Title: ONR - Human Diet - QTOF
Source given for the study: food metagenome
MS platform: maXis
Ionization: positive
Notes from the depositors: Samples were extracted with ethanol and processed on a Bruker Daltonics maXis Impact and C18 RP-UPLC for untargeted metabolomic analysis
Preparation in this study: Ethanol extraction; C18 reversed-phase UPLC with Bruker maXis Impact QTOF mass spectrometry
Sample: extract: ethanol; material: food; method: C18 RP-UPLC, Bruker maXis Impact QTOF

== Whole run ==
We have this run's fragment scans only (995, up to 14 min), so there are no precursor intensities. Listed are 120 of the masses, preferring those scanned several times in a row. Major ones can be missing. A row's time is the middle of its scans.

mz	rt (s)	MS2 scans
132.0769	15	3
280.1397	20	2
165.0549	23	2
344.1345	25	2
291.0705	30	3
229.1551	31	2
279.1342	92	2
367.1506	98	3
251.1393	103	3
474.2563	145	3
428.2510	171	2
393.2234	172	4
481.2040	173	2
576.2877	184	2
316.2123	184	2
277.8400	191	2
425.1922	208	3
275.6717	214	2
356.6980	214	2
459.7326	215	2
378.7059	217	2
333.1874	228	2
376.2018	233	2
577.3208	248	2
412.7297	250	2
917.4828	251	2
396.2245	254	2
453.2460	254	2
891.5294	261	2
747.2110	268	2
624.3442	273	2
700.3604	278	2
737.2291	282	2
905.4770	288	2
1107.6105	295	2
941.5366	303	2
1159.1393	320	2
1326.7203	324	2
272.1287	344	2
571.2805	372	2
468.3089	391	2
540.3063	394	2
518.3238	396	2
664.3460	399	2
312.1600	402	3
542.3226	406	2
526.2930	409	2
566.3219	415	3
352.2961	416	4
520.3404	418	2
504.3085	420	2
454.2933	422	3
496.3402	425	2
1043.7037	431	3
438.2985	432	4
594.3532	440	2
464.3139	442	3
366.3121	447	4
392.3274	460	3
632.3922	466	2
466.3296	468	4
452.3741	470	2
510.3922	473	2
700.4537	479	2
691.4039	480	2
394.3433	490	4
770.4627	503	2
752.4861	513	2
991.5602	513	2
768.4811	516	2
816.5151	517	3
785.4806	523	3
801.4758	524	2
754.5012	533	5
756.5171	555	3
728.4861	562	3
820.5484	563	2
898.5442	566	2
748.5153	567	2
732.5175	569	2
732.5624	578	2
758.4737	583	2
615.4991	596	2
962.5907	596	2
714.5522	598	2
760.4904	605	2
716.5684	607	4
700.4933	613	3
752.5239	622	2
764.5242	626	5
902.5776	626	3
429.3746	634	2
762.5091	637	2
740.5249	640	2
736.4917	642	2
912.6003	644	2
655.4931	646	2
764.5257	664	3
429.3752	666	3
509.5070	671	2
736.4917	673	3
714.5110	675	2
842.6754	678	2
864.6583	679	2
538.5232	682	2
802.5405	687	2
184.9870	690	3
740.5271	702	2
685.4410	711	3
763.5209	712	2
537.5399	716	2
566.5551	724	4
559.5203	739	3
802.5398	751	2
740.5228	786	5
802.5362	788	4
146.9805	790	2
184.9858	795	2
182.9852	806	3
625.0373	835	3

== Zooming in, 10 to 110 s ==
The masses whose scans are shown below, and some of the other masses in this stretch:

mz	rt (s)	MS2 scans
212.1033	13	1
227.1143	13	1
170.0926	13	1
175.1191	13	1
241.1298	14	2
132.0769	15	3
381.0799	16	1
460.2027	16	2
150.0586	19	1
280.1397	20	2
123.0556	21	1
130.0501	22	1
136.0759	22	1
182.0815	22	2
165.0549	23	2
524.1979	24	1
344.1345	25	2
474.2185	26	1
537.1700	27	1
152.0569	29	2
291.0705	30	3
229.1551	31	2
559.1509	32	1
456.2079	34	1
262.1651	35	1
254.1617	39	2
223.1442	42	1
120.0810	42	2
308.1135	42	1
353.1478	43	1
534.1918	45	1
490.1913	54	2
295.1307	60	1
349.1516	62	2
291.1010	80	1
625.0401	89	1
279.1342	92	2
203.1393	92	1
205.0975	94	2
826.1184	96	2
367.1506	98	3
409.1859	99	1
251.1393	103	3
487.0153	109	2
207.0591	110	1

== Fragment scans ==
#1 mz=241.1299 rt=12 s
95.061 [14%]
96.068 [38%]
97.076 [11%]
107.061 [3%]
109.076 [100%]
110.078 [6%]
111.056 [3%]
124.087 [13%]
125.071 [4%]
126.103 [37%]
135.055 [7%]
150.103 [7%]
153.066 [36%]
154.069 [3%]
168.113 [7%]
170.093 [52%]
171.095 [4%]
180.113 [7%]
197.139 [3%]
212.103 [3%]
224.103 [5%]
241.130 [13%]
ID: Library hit: Anserine; C10H16N4O3; [M+H]+; Cn1cncc1CC(N=C(O)CCN)C(=O)O.
Fragment ions: 241.130 precursor; 224.103 C10H14N3O3+ loss of NH3; 212.103 C9H14N3O3+ loss of CH3N; 197.139 C9H17N4O+ loss of CO2; 180.113 C9H14N3O+ loss of CH3NO2; 170.093 C7H12N3O2+ loss of C3H5NO; 168.113 C8H14N3O+ loss of C2H3NO2; 153.066 C7H9N2O2+ (piece *C(Cc1cncn1C)C(=O)O); 150.103 C8H12N3+ loss of C2H5NO3; 135.055 C7H7N2O+; 126.103 C6H12N3+; 125.071 C6H9N2O+; 124.087 C6H10N3+; 111.056 C5H7N2O+; 109.076 C6H9N2+; 107.061 C6H7N2+; 97.076 C5H9N2+ (piece *Cc1cncn1C); 95.061 C5H7N2+ (piece *Cc1cncn1C)

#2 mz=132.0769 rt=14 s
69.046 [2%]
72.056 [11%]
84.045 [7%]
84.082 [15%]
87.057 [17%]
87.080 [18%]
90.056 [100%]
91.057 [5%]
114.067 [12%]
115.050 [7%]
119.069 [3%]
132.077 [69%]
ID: Likely formula C4H9N3O2 ([M+H]+, ion C4H10N3O2+). Estimated probability 1.00. Class: Carboxylic acids and derivatives.
Candidates for C4H9N3O2 [M+H]+, with the chance of each: Creatine, CN(CC(=O)O)C(=N)N: 45%; 2-carbamimidamidopropanoic acid, CC(NC(=N)N)C(=O)O: 10%; 2-[[(E)-aminomethylideneamino]-methylamino]acetic acid, CN(CC(=O)O)N=CN: 3%; something else: 42%
Fragment ions: 132.077 precursor; 115.050 C4H7N2O2+ loss of NH3; 114.067 C4H8N3O+ loss of H2O; 90.056 C3H8NO2+ loss of CH2N2

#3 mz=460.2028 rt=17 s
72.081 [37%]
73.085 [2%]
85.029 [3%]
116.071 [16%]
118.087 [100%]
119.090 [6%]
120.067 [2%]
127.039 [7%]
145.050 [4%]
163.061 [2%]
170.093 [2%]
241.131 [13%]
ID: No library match. No confident formula. By mass alone: 127.039 C6H7O3+, 118.087 C5H12NO2+, 116.071 C5H10NO2+, 72.081 C4H10N+.

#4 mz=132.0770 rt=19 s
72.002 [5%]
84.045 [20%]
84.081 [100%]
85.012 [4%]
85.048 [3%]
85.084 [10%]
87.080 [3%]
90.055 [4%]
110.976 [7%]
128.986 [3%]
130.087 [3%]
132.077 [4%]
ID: Ion formula C4H10N3O2+; adduct and structure open. A better scan would help confirm this. Much of the strong signal is not assigned to this ion.

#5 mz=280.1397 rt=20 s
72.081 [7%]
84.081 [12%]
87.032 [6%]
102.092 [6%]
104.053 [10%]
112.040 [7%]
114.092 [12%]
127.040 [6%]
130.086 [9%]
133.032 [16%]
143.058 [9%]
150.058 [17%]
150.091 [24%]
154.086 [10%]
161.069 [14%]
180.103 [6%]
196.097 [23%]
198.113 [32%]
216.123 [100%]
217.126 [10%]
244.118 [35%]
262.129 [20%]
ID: Likely formula C11H21NO7 ([M+H]+, ion C11H22NO7+). Estimated probability 0.98.
Candidates for C11H21NO7 [M+H]+, with the chance of each: CC(C)C(NCC(=O)C(O)C(O)C(O)CO)C(=O)O: 22%; N-(1-Deoxy-1-fructosyl)valine, CC(C)C(NCC1(O)OC(CO)C(O)C1O)C(=O)O: 20%; N-(1-deoxy-fructopyranos-1-yl)-valine betaine, CC(C)C(NCC1(O)OCC(O)C(O)C1O)C(=O)O: 19%; CC(C)C(NC(C=O)C(O)C(O)C(O)CO)C(=O)O: 8%; something else: 31%
Fragment ions: 262.129 C11H20NO6+ loss of H2O; 244.118 C11H18NO5+ loss of 2 H2O; 216.123 C10H18NO4+ loss of CH2O2 + H2O; 198.113 C10H16NO3+; 196.097 C10H14NO3+; 180.103 C10H14NO2+; 154.086 C8H12NO2+; 150.091 C9H12NO+; 130.086 C6H12NO2+; 127.040 C6H7O3+; 114.092 C6H12NO+; 112.040 C5H6NO2+; 102.092 C5H12NO+; 84.081 C5H10N+; 72.081 C4H10N+

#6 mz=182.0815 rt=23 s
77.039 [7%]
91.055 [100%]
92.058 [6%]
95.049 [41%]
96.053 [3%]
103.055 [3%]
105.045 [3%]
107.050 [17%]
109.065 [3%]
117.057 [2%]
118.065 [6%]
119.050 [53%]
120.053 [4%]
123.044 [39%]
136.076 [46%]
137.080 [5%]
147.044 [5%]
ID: Putatively Tyrosine (C9H11NO3, [M+H]+): NC(Cc1ccc(O)cc1)C(=O)O.
Fragment ions: 147.044 C9H7O2+ loss of H2O + NH3; 136.076 C8H10NO+ tyrosine immonium; 123.044 C7H7O2+ loss of C2H5NO; 119.050 C8H7O+ loss of CH5NO2; 118.065 C8H8N+ loss of CH2O2 + H2O; 109.065 C7H9O+ (piece *Cc1ccc(O)cc1); 107.050 C7H7O+ hydroxybenzyl; 103.055 C8H7+ loss of CH5NO3; 95.049 C6H7O+ (piece *c1ccc(O)cc1); 91.055 C7H7+ benzyl/tropylium; 77.039 C6H5+ phenyl

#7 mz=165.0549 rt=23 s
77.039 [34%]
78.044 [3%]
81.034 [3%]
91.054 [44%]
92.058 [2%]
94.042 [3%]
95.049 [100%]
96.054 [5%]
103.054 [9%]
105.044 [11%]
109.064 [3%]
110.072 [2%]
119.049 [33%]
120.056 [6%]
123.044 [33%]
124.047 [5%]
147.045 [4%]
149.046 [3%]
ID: Ion formula C9H9O3+; adduct and structure open. Estimated probability 1.00.
Fragment ions: 147.045 C9H7O2+ loss of H2O; 123.044 C7H7O2+ loss of C2H2O; 119.049 C8H7O+ loss of CH2O2; 103.054 C8H7+ loss of CH2O3; 95.049 C6H7O+ loss of C3H2O2; 91.054 C7H7+ loss of C2H2O3; 77.039 C6H5+ loss of C3H4O3

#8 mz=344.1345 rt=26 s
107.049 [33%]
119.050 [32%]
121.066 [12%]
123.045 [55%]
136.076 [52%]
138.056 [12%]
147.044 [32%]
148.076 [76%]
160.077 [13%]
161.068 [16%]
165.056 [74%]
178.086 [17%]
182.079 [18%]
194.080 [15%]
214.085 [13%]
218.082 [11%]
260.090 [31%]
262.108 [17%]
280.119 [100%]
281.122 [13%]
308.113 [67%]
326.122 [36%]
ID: [M+H]+ of C15H21NO8; probably N-Fructosyl tyrosine, O=C(O)C(Cc1ccc(O)cc1)NCC1(O)OC(CO)C(O)C1O or a near isomer. Estimated probability 0.81. Class: Carboxylic acids and derivatives.
Candidates for C15H21NO8 [M+H]+, with the chance of each: N-(1-deoxy-fructopyranos-1-yl)-tyrosine betaine, O=C(O)C(Cc1ccc(O)cc1)NCC1(O)OCC(O)C(O)C1O: 16%; N-Fructosyl tyrosine, O=C(O)C(Cc1ccc(O)cc1)NCC1(O)OC(CO)C(O)C1O: 16%; O=C(O)C(Cc1ccc(O)cc1)NCC(=O)C(O)C(O)C(O)CO: 4%; something else: 64%
Fragment ions: 308.113 C15H18NO6+ loss of 2 H2O; 280.119 C14H18NO5+ loss of CH2O2 + H2O; 262.108 C14H16NO4+; 260.090 C11H16O7+•; 218.082 C12H12NO3+; 165.056 C9H9O3+; 160.077 C10H10NO+; 148.076 C9H10NO+; 147.044 C9H7O2+; 138.056 C7H8NO2+; 136.076 C8H10NO+; 123.045 C7H7O2+; 121.066 C8H9O+; 119.050 C8H7O+; 107.049 C7H7O+

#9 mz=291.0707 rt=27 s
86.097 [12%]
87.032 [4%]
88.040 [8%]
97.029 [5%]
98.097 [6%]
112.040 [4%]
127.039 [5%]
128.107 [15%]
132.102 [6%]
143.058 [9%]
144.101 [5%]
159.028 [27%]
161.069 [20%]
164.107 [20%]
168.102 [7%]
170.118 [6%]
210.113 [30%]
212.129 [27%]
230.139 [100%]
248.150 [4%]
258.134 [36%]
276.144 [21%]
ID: Ion formula C10H12N4NaO5+; adduct and structure open. Much of the strong signal is not assigned to this ion.

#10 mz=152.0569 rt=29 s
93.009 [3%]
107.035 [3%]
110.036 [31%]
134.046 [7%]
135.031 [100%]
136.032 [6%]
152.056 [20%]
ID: Putatively guanine (C5H5N5O, [M+H]+): Nc1nc(=O)c2[nH]cnc2[nH]1.
Fragment ions: 152.056 precursor; 135.031 C5H3N4O+ loss of NH3; 134.046 C5H4N5+ loss of H2O; 110.036 C4H4N3O+ loss of CH2N2

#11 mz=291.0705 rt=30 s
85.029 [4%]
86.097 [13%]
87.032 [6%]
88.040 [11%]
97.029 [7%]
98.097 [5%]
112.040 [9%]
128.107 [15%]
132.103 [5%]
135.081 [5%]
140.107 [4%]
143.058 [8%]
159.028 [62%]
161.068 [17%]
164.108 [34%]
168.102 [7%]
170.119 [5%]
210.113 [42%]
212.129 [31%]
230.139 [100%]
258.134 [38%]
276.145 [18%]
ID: Ion formula C10H12N4NaO5+; adduct and structure open. Much of the strong signal is not assigned to this ion.

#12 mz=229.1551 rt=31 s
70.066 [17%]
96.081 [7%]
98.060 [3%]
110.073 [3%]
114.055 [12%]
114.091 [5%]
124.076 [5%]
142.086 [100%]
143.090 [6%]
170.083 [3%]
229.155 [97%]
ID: [M]+ of C11H21N2O3; best candidate, uncertain: Tmap, CC(C(=O)N1CCCC1C(=O)[O-])[N+](C)(C)C. Estimated probability 0.69.
Candidates, with the chance of each: Tmap, CC(C(=O)N1CCCC1C(=O)[O-])[N+](C)(C)C as [M]+: 69%; C[N+](C)(C)CCC(=O)N1CCCC1C(=O)O as [M]+ (in silico): 3%; something else: 28%
Fragment ions: 229.155 precursor; 142.086 C7H12NO2+ loss of C4H9NO; 124.076 C7H10NO+; 114.091 C6H12NO+; 114.055 C5H8NO2+; 96.081 C6H10N+; 70.066 C4H8N+

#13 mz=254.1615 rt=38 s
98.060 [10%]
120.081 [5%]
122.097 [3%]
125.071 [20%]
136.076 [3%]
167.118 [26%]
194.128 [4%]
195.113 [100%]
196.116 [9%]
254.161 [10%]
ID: [M+H]+ of C11H19N5O2; a weak lead is Verpacamide A, NC(N)=NCCCC1NC(=O)C2CCCN2C1=O or something close to it. Estimated probability 0.70.
Fragment ions: 254.161 precursor; 195.113 C10H15N2O2+ loss of CH5N3; 167.118 C9H15N2O+ loss of C2H5N3O; 125.071 C6H9N2O+; 120.081 C8H10N+; 98.060 C5H8NO+

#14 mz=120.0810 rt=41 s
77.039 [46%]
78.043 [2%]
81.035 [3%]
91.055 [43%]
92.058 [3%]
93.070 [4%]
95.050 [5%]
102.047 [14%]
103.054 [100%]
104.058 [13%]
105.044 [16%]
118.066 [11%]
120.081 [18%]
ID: Ion formula C8H10N+; adduct and structure open. Estimated probability 1.00.
Fragment ions: 120.081 precursor; 103.054 C8H7+ loss of NH3; 102.047 C8H6+•; 91.055 C7H7+ loss of CH3N; 77.039 C6H5+ loss of C2H5N

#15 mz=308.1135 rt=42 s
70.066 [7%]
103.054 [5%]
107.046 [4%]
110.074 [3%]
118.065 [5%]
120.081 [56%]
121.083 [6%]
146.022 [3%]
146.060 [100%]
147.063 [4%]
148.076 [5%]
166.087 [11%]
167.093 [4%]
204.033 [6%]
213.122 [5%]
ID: Likely formula C15H17NO6 ([M+H]+, ion C15H18NO6+). Estimated probability 0.90.
Fragment ions: 166.087 C9H12NO2+; 148.076 C9H10NO+; 146.060 C9H8NO+; 120.081 C8H10N+; 118.065 C8H8N+; 103.054 C8H7+

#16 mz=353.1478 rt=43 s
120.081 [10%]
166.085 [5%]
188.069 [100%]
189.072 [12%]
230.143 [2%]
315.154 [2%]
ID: Ion formula probably C18H22N2NaO4+. Estimated probability 0.81.
Fragment ions: 188.069 C9H11NNaO2+; 166.085 C7H13NNaO2+; 120.081 C8H10N+

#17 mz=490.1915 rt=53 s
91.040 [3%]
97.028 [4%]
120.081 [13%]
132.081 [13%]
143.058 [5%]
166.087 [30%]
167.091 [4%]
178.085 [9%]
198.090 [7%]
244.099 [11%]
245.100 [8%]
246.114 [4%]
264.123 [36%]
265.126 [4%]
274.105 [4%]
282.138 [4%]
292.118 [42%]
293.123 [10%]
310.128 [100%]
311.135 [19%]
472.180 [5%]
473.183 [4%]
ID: Likely formula C21H31NO12 ([M+H]+, ion C21H32NO12+). Estimated probability 0.99.
Candidates for C21H31NO12 [M+H]+, with the chance of each: O=C(O)C(Cc1ccccc1)NCC1(O)OCC(O)C(OC2OC(CO)C(O)C(O)C2O)C1O: 24%; O=C(O)C(Cc1ccccc1)NCC1(O)OC(CO)C(OC2OC(CO)C(O)C(O)C2O)C1O (in silico): 6%; something else: 70%
Fragment ions: 311.135 C12H23O9+; 310.128 C15H20NO6+; 292.118 C15H18NO5+; 264.123 C14H18NO4+; 246.114 C14H16NO3+; 166.087 C9H12NO2+; 132.081 C9H10N+; 120.081 C8H10N+

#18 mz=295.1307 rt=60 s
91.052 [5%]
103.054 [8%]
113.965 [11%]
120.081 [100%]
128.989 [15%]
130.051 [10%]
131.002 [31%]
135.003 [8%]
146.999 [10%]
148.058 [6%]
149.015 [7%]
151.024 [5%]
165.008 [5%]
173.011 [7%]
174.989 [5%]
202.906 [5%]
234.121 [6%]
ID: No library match. No confident formula. By mass alone: 120.081 C8H10N+, 103.054 C8H7+. Often a marker: 120.081 (phenylalanine immonium); isomers are possible.

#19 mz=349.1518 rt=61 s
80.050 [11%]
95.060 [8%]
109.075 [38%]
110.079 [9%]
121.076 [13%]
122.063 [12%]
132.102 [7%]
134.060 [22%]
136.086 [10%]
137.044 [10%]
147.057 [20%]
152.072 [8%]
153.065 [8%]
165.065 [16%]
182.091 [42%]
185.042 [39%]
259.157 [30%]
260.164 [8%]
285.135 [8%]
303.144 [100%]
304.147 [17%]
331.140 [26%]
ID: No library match. No confident formula. By mass alone: 121.076 C7H9N2+, 80.050 C5H6N+.

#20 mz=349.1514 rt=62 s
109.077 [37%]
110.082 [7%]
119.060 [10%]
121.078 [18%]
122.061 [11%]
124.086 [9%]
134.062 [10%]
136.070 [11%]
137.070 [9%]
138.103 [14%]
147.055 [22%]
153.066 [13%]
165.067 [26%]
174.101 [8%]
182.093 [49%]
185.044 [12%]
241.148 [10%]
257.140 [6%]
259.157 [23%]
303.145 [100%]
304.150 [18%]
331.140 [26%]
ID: Likely formula C16H20N4O5 ([M+H]+, ion C16H21N4O5+). Estimated probability 0.84.
Fragment ions: 331.140 C16H19N4O4+ loss of H2O; 259.157 C14H19N4O+ loss of C2H2O4; 185.044 C8H9O5+; 182.093 C8H12N3O2+; 165.067 C8H9N2O2+; 153.066 C7H9N2O2+; 147.055 C8H7N2O+; 138.103 C7H12N3+; 119.060 C7H7N2+; 109.077 C6H9N2+

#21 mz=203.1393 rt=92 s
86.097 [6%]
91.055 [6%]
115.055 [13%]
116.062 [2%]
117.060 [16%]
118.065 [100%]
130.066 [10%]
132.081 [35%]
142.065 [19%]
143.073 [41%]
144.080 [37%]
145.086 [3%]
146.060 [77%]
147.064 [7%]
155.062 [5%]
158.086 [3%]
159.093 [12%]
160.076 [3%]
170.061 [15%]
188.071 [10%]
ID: [M+H]+ of C9H18N2O3; a weak lead is Ala-Leu, CC(C)CC(NC(=O)C(C)N)C(=O)O or something close to it. Much of the strong signal is not assigned to this ion.

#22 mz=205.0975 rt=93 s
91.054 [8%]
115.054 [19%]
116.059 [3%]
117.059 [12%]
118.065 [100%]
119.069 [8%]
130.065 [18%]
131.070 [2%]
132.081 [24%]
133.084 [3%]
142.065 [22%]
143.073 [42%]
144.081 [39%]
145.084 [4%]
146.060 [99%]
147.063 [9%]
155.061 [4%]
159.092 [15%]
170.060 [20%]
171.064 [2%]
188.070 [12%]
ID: [M+H]+, C11H12N2O2, NC(Cc1c[nH]c2ccccc12)C(=O)O, Tryptophan [level 2].
Fragment ions: 188.070 C11H10NO2+ loss of NH3; 170.060 C11H8NO+ loss of H2O + NH3; 159.092 C10H11N2+ tryptophan immonium; 146.060 C9H8NO+ loss of C2H5NO; 144.081 C10H10N+ loss of CH3NO2; 143.073 C10H9N+•; 142.065 C10H8N+ loss of CH5NO2; 132.081 C9H10N+ (piece *Cc1c[nH]c2ccccc12); 130.065 C9H8N+ indolylmethyl (quinolinium); 118.065 C8H8N+ (piece *c1c[nH]c2ccccc12); 115.054 C9H7+ loss of C2H6N2O2; 91.054 C7H7+

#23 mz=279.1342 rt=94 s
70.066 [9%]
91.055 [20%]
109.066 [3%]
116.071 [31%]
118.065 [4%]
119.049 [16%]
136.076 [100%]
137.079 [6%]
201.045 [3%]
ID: C14H18N2O4, seen as [M+H]+. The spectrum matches tyrosyl-proline, NC(Cc1ccc(O)cc1)C(=O)N1CCCC1C(=O)O (MSI level 2).
Fragment ions: 136.076 C8H10NO+ tyrosine immonium; 119.049 C8H7O+; 118.065 C8H8N+; 116.071 C5H10NO2+ (piece *N1CCCC1C(=O)O); 91.055 C7H7+ benzyl/tropylium; 70.066 C4H8N+ pyrrolinium (proline/pyrrolidine immonium)

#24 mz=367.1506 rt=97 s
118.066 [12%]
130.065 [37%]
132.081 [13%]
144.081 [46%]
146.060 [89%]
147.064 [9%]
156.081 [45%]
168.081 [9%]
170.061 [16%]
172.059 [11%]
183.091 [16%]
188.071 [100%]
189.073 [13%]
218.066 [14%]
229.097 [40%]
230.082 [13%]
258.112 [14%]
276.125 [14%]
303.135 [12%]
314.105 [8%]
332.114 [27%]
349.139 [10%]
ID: [M+H]+ of C17H22N2O7. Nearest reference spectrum 1-beta-D-Glucopyranosyl-L-tryptophan, NC(Cc1cn(C2OC(CO)C(O)C(O)C2O)c2ccccc12)C(=O)O; the fit is partial, so an isomer is as likely.
Fragment ions: 332.114 C17H18NO6+ loss of H2O + NH3; 303.135 C16H19N2O4+ loss of CH2O2 + H2O; 258.112 C15H16NO3+; 230.082 C13H12NO3+; 229.097 C13H13N2O2+; 218.066 C8H12NO6+; 188.071 C11H10NO2+; 170.061 C11H8NO+; 168.081 C12H10N+; 156.081 C11H10N+; 146.060 C9H8NO+; 144.081 C10H10N+; 132.081 C9H10N+; 130.065 C9H8N+; 118.066 C8H8N+

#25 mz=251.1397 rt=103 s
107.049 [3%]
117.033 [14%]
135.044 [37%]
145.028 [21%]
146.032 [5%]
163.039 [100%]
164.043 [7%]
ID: Likely Caffeoyl putrescin, NCCCCNC(=O)C=Cc1ccc(O)c(O)c1 (C13H18N2O3, [M+H]+). Estimated probability 0.88.
Candidates for C13H18N2O3 [M+H]+, with the chance of each: Caffeoyl putrescin, NCCCCNC(=O)C=Cc1ccc(O)c(O)c1: 88%; something else: 12%
Fragment ions: 163.039 C9H7O3+ caffeoyl acylium; 135.044 C8H7O2+ (piece *C=Cc1ccc(O)c(O)c1); 117.033 C8H5O+

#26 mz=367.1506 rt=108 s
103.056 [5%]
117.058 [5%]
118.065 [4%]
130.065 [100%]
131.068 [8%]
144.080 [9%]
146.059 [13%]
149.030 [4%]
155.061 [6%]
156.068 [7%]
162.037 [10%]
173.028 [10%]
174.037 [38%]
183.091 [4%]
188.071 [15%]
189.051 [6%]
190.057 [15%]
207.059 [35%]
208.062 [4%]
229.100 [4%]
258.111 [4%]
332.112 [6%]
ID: Likely formula C17H22N2O7 ([M+H]+, ion C17H23N2O7+). Estimated probability 0.93.
Fragment ions: 332.112 C17H18NO6+ loss of H2O + NH3; 189.051 C6H9N2O5+; 188.071 C11H10NO2+; 183.091 C12H11N2+; 155.061 C10H7N2+; 146.059 C9H8NO+; 130.065 C9H8N+

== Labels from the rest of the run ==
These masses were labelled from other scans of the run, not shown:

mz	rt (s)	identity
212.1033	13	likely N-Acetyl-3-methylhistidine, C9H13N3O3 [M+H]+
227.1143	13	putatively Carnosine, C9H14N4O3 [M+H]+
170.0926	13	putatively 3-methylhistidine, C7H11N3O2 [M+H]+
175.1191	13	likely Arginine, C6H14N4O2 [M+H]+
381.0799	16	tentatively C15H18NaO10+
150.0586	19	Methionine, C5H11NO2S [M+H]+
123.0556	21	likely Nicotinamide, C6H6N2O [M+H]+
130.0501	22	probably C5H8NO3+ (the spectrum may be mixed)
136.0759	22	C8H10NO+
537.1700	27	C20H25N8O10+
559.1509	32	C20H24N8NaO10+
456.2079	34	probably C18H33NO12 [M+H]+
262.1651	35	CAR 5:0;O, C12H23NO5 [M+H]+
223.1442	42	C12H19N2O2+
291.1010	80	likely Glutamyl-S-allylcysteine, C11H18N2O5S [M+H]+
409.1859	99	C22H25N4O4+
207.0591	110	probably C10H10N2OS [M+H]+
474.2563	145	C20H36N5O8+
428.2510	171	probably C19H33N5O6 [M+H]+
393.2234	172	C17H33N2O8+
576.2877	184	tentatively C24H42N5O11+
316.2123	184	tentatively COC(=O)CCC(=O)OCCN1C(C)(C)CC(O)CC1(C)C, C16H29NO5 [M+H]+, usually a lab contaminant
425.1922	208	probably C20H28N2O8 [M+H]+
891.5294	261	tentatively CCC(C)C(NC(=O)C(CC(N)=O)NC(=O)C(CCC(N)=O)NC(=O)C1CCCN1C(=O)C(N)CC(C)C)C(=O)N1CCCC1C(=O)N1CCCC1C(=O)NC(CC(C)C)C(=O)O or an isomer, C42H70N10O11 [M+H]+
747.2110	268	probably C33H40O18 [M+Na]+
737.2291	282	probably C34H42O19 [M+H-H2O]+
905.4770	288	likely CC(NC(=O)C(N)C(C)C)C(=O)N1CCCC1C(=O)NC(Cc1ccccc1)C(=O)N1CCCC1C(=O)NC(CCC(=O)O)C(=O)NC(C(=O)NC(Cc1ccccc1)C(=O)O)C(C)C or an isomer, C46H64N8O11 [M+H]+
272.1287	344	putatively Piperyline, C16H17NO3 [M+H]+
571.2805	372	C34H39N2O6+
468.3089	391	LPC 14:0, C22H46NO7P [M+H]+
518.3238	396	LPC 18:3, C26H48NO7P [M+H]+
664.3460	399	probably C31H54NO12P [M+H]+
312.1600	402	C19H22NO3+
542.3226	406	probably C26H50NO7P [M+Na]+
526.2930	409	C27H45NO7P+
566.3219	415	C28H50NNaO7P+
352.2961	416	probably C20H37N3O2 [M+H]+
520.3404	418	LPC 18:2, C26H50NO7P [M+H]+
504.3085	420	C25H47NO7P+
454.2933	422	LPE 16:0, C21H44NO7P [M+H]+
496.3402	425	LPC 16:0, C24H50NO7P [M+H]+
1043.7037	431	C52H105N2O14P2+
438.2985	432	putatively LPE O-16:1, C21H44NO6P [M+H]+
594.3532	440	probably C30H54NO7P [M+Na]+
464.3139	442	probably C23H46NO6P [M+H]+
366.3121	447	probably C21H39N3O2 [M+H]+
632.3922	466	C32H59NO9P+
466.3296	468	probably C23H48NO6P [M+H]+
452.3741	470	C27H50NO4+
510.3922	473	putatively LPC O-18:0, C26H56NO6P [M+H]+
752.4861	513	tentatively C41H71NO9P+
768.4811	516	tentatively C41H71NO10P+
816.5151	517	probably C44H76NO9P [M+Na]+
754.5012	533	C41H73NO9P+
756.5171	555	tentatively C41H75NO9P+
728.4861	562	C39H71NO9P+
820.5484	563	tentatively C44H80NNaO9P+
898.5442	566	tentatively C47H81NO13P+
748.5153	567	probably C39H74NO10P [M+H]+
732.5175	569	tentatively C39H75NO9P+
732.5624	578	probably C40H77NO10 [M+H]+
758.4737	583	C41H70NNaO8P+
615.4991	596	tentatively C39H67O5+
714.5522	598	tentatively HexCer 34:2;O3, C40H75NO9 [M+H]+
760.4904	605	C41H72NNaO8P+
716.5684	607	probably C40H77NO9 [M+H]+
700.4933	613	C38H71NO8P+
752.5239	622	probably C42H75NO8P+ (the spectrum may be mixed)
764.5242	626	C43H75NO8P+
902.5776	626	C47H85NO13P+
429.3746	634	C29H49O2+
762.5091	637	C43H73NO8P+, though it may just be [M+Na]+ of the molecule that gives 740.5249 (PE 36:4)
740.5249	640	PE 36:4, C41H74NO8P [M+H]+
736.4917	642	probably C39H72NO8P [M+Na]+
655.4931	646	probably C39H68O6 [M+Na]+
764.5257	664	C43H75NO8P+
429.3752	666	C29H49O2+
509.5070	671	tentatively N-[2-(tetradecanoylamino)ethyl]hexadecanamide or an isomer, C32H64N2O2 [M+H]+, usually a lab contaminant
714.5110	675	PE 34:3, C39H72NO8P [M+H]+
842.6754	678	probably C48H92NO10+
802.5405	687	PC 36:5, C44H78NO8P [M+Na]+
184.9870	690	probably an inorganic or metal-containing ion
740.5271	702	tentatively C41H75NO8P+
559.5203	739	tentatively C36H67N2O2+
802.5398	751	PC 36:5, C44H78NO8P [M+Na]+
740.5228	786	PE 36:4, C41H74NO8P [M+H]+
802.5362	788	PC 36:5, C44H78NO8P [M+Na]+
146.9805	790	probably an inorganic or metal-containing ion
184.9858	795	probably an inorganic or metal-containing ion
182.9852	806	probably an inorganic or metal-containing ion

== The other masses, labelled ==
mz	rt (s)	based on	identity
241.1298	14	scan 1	putatively Anserine, C10H16N4O3 [M+H]+
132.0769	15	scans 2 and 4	probably C4H9N3O2 [M+H]+
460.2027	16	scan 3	no label
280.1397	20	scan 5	probably C11H21NO7 [M+H]+
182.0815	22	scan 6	putatively Tyrosine, C9H11NO3 [M+H]+
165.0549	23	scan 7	C9H9O3+
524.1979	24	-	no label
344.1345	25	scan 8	likely N-Fructosyl tyrosine or an isomer, C15H21NO8 [M+H]+
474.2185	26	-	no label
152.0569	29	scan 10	putatively guanine, C5H5N5O [M+H]+
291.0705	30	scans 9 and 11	probably C10H12N4NaO5+ (the spectrum may be mixed)
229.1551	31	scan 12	tentatively Tmap, C11H21N2O3 [M]+
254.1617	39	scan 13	tentatively Verpacamide A or an isomer, C11H19N5O2 [M+H]+
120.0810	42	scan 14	C8H10N+
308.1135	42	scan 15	probably C15H17NO6 [M+H]+
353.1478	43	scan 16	tentatively C18H22N2NaO4+
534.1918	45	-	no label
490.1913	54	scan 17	probably C21H31NO12 [M+H]+
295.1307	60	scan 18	no label
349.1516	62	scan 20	probably C16H20N4O5 [M+H]+
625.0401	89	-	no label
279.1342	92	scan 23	putatively tyrosyl-proline, C14H18N2O4 [M+H]+
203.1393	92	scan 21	tentatively Ala-Leu or an isomer, C9H18N2O3 [M+H]+ (the spectrum may be mixed)
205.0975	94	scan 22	putatively Tryptophan, C11H12N2O2 [M+H]+
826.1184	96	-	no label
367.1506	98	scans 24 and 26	tentatively 1-beta-D-Glucopyranosyl-L-tryptophan or an isomer, C17H22N2O7 [M+H]+
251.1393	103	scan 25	likely Caffeoyl putrescin, C13H18N2O3 [M+H]+
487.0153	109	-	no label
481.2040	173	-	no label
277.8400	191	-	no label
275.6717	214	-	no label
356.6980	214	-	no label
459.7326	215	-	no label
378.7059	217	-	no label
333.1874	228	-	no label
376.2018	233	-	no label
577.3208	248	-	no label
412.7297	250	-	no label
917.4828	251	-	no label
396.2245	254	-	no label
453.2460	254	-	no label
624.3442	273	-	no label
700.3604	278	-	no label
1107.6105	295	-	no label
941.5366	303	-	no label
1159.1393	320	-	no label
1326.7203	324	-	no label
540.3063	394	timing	probably [M+Na]+ of the molecule that gives 518.3238 (LPC 18:3)
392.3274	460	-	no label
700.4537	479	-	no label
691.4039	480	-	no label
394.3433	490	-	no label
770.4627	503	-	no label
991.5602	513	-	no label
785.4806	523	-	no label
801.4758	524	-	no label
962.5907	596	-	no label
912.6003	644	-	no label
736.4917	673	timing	probably [M+Na]+ of the molecule that gives 714.5110 (PE 34:3)
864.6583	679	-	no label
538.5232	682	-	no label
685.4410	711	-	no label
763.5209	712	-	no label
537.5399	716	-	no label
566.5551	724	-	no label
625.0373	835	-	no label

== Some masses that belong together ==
- At 396 s, 2 masses probably come from one molecule, LPC 18:3 (C26H48NO7P): 518.3238 [M+H]+ and 540.3063 [M+Na]+.
- At 675 s, 2 masses probably come from one molecule, PE 34:3 (C39H72NO8P): 714.5110 [M+H]+ and 736.4917 [M+Na]+.